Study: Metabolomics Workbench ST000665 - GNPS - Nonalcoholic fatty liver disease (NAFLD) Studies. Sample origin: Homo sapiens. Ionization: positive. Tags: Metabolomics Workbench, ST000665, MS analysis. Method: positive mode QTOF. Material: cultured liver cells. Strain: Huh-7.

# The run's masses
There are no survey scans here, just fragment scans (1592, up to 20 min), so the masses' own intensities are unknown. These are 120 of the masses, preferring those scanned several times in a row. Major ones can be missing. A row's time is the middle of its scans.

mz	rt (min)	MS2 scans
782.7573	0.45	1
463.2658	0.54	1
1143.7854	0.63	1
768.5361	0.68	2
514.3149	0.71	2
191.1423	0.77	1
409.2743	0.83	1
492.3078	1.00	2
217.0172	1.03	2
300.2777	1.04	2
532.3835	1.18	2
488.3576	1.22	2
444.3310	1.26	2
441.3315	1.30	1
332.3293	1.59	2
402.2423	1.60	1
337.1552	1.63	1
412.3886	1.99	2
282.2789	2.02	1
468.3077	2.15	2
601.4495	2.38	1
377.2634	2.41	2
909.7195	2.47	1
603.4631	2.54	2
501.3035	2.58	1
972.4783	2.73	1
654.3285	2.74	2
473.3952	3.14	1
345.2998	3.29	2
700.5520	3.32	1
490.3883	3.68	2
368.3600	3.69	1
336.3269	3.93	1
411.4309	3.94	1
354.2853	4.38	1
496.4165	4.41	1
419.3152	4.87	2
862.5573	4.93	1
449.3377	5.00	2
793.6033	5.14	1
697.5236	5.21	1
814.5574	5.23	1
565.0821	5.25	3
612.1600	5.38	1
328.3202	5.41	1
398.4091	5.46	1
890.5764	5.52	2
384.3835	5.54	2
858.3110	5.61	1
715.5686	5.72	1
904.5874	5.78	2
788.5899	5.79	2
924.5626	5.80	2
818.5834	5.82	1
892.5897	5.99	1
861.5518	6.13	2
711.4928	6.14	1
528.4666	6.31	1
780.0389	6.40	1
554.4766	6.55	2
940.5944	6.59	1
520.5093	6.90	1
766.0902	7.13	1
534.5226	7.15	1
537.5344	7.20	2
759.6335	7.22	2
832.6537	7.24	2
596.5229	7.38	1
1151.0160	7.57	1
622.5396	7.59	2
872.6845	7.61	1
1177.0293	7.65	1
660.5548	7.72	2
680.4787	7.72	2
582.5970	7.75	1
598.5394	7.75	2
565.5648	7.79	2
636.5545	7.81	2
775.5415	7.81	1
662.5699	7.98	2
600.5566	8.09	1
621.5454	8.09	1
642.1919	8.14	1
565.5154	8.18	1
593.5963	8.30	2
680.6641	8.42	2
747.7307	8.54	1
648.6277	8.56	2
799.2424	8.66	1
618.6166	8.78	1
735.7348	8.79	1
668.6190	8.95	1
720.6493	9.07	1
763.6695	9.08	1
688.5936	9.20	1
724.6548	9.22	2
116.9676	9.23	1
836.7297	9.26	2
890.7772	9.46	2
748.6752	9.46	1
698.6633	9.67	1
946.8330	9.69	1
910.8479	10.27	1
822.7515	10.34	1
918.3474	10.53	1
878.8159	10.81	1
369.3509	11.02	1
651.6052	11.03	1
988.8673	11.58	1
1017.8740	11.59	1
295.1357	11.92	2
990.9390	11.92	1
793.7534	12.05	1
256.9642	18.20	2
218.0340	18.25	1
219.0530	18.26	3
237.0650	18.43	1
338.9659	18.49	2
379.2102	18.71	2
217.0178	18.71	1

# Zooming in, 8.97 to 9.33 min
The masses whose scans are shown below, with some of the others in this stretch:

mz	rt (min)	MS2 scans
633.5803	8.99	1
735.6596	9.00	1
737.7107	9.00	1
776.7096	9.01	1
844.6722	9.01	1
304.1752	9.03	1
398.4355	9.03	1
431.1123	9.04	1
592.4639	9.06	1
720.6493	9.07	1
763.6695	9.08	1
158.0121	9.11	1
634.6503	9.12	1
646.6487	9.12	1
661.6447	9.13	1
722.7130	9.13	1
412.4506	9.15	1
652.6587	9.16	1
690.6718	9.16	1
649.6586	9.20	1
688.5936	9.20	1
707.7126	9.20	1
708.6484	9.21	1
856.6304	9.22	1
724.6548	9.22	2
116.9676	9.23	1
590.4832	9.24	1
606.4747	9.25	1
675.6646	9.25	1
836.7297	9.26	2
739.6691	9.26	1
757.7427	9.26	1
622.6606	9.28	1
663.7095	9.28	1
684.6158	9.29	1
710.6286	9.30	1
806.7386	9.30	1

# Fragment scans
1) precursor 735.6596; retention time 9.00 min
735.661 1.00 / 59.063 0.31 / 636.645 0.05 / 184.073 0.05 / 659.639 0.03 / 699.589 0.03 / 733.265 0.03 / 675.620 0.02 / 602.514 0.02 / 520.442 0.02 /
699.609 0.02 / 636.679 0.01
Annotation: Composition C45H87N2O5+; not identified further. Another ion of the same compound would help confirm this.

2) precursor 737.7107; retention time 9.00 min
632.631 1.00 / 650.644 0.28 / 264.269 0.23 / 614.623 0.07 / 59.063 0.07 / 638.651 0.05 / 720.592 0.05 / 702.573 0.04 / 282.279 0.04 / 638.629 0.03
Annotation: Candidate ion formulas, none certain: C46H93N2O4+ 0.42.

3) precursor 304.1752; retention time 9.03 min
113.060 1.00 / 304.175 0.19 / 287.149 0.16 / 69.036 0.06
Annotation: Tentatively C=C(C)C(=O)OCCOCCOCCOC(=O)C(=C)C or a related isomer (C14H22O6, [M+NH4]+). (p = 0.52).
Peaks: 304.175: C14H26NO6+ precursor | 287.149: C14H23O6+ (loss of NH3) | 113.060: C6H9O2+
Ranked candidates for C14H22O6 [M+NH4]+: C=C(C)C(=O)OCCOCCOCCOC(=O)C(=C)C, p=0.47 | not listed, p=0.53

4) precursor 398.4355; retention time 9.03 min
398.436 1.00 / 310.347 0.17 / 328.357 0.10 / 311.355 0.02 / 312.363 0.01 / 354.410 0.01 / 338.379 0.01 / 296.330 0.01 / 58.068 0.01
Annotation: Tentative composition C26H56NO+. A better scan would help confirm this. (p = 0.78).
Peaks: 398.436: C26H56NO+ precursor | 354.410: C24H52N+ (loss of C2H4O) | 338.379: C23H48N+ (loss of C3H8O) | 328.357: C21H46NO+ (loss of C5H10) | 312.363: C21H46N+ (loss of C5H10O) | 310.347: C21H44N+ (loss of C5H12O)

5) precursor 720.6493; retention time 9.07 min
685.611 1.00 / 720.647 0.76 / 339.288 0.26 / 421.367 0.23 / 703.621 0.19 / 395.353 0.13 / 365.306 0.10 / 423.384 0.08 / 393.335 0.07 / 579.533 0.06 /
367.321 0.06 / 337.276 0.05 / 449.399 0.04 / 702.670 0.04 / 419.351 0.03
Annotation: diacylglycerol; DG 42:3; C45H82O5; [M+NH4]+. Sum composition; the individual chains are not resolved.
Peaks: 720.647: C45H86NO5+ precursor | 703.621: C45H83O5+ (loss of NH3) | 685.611: C45H81O4+ (loss of H2O + NH3) | 579.533: C37H71O4+ | 423.384: C27H51O3+ | 421.367: C27H49O3+ | 395.353: C25H47O3+ | 393.335: C25H45O3+ | 367.321: C23H43O3+ | 365.306: C23H41O3+ | 339.288: C21H39O3+

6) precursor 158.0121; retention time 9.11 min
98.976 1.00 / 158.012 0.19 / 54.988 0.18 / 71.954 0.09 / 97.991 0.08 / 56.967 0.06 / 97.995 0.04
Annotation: Reads as inorganic or metal-containing ion. (p = 0.80)

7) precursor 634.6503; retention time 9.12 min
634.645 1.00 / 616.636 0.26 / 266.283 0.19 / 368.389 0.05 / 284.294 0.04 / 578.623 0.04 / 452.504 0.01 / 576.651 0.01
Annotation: Composition C42H84NO2+; not identified further. (p = 1.00).
Peaks: 634.645: C42H84NO2+ precursor | 616.636: C42H82NO+ (loss of H2O) | 578.623: C39H80NO+ (loss of C3H4O) | 368.389: C24H50NO+ | 284.294: C18H38NO+ | 266.283: C18H36N+

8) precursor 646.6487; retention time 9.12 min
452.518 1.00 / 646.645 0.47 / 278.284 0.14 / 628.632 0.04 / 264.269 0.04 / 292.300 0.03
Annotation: [M+H-H2O]+ of Cer 43:1;O2, C43H85NO3. (p = 0.92).
Peaks: 646.645: C43H84NO2+ precursor | 452.518: C31H66N+ | 278.284: C19H36N+

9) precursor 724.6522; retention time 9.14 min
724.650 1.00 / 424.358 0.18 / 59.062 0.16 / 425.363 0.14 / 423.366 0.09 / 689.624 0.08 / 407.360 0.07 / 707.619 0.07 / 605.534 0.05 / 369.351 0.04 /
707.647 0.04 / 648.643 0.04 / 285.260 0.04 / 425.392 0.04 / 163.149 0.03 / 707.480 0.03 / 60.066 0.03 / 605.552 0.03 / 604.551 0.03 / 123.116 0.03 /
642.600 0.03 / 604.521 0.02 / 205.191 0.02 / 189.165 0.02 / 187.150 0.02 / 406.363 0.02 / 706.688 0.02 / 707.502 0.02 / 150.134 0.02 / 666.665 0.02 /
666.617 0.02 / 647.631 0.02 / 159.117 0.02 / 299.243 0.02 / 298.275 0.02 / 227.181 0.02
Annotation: Small ions: 163.149 C12H19+, 159.117 C12H15+.

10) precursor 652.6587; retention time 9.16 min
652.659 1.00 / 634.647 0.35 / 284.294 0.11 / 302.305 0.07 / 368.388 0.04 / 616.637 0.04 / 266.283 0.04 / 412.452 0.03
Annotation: Cer 42:0;O2, C42H85NO3, [M+H]+ (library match).
Peaks: 652.659: C42H86NO3+ precursor | 634.647: C42H84NO2+ (loss of H2O) | 616.637: C42H82NO+ (loss of 2 H2O) | 368.388: C24H50NO+ | 302.305: C18H40NO2+ | 284.294: C18H38NO+ | 266.283: C18H36N+

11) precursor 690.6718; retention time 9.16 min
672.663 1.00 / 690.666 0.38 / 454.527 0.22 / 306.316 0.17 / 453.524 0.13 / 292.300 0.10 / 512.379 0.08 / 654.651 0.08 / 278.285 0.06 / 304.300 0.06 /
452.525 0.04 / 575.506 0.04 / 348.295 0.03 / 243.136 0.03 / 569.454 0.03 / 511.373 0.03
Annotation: Likely formula C45H87NO3 ([M+H]+, ion C45H88NO3+). (p = 0.93). Class: Sphingolipids.
Peaks: 672.663: C45H86NO2+ (loss of H2O) | 654.651: C45H84NO+ (loss of 2 H2O) | 306.316: C21H40N+ | 304.300: C21H38N+ | 292.300: C20H38N+ | 278.285: C19H36N+

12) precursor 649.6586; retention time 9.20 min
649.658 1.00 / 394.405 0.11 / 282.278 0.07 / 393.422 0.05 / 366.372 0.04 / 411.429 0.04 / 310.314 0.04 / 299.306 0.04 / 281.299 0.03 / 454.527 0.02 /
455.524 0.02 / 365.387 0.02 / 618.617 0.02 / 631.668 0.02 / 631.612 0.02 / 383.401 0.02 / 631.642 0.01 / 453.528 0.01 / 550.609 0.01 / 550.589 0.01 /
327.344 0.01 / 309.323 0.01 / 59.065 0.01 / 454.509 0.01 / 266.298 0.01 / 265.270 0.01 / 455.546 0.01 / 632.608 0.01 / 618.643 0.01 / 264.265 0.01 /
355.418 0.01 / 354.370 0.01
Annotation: Mass differences fit CH5N to 618.617. Candidate ion formulas, none certain: C42H85N2O2+ 0.29.

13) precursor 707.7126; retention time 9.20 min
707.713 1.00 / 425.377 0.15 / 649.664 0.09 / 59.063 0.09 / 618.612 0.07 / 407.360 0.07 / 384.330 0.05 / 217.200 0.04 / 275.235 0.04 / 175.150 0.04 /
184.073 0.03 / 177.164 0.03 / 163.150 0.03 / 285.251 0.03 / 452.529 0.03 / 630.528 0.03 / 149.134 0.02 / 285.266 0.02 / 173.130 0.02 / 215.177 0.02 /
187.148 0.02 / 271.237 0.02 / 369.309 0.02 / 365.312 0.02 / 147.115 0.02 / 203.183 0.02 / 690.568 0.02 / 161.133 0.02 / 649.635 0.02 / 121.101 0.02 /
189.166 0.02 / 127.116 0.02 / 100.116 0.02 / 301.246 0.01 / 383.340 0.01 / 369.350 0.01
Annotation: Small ions: 161.133 C12H17+, 121.101 C9H13+.

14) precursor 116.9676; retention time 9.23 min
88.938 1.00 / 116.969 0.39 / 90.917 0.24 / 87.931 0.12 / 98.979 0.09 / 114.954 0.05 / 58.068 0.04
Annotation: Reads as inorganic or metal-containing ion. (p = 0.80)

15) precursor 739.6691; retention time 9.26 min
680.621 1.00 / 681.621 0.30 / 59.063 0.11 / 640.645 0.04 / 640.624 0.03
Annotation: Candidate ion formulas, none certain: C48H87N2O3+ 0.28.

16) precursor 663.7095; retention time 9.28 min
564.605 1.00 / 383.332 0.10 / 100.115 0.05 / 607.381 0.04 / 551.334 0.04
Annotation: Candidate ion formulas, none certain: C44H91N2O+ 0.09.

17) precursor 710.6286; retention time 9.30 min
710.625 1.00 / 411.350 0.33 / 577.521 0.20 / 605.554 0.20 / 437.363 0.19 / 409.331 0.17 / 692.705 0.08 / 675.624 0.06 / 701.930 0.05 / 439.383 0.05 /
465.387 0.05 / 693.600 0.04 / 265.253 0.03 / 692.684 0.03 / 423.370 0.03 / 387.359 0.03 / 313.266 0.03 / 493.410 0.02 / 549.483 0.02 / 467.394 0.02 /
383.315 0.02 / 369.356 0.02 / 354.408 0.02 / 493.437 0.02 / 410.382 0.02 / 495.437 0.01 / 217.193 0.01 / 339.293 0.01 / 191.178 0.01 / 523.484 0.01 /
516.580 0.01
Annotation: Composition C43H84NO6+; not identified further. (p = 1.00).
Peaks: 710.625: C43H84NO6+ precursor | 693.600: C43H81O6+ (loss of NH3) | 577.521: C37H69O4+ | 437.363: C27H49O4+ | 409.331: C25H45O4+ | 383.315: C23H43O4+ | 354.408: C24H52N+ | 265.253: C18H33O+

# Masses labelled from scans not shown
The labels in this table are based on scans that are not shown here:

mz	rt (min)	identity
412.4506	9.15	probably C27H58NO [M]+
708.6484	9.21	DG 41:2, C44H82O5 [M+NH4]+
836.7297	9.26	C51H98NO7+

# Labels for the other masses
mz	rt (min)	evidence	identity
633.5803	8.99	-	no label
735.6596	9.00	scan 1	probably C45H87N2O5+
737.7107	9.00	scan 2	no label
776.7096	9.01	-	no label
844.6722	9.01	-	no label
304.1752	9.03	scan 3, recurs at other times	tentatively C=C(C)C(=O)OCCOCCOCCOC(=O)C(=C)C or an isomer, C14H22O6 [M+NH4]+, usually a lab contaminant (perhaps background, or a peak's tail)
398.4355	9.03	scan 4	tentatively C26H56NO+
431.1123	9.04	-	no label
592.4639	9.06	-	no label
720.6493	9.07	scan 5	DG 42:3, C45H82O5 [M+NH4]+
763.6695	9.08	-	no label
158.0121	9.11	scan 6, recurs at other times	probably an inorganic or metal-containing ion (perhaps background, or a peak's tail)
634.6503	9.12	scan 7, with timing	probably [M+H-H2O]+ of the molecule that gives 652.6587 (putatively Cer 42:0;O2)
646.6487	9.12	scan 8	Cer 43:1;O2, C43H85NO3 [M+H-H2O]+
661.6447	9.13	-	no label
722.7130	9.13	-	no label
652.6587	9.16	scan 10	putatively Cer 42:0;O2, C42H85NO3 [M+H]+
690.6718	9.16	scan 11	probably C45H87NO3 [M+H]+
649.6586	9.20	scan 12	no label
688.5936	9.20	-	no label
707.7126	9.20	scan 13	no label
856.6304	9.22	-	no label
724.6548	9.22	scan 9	no label
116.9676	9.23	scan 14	probably an inorganic or metal-containing ion
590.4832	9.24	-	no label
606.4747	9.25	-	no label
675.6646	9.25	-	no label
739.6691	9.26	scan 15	no label
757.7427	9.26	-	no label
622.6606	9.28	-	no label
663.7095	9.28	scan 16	no label
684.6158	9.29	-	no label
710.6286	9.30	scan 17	C43H84NO6+
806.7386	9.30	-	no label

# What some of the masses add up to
- At 9.16 min, 2 masses probably come from one molecule, putatively Cer 42:0;O2 (C42H85NO3): 652.6587 [M+H]+ and 634.6503 [M+H-H2O]+.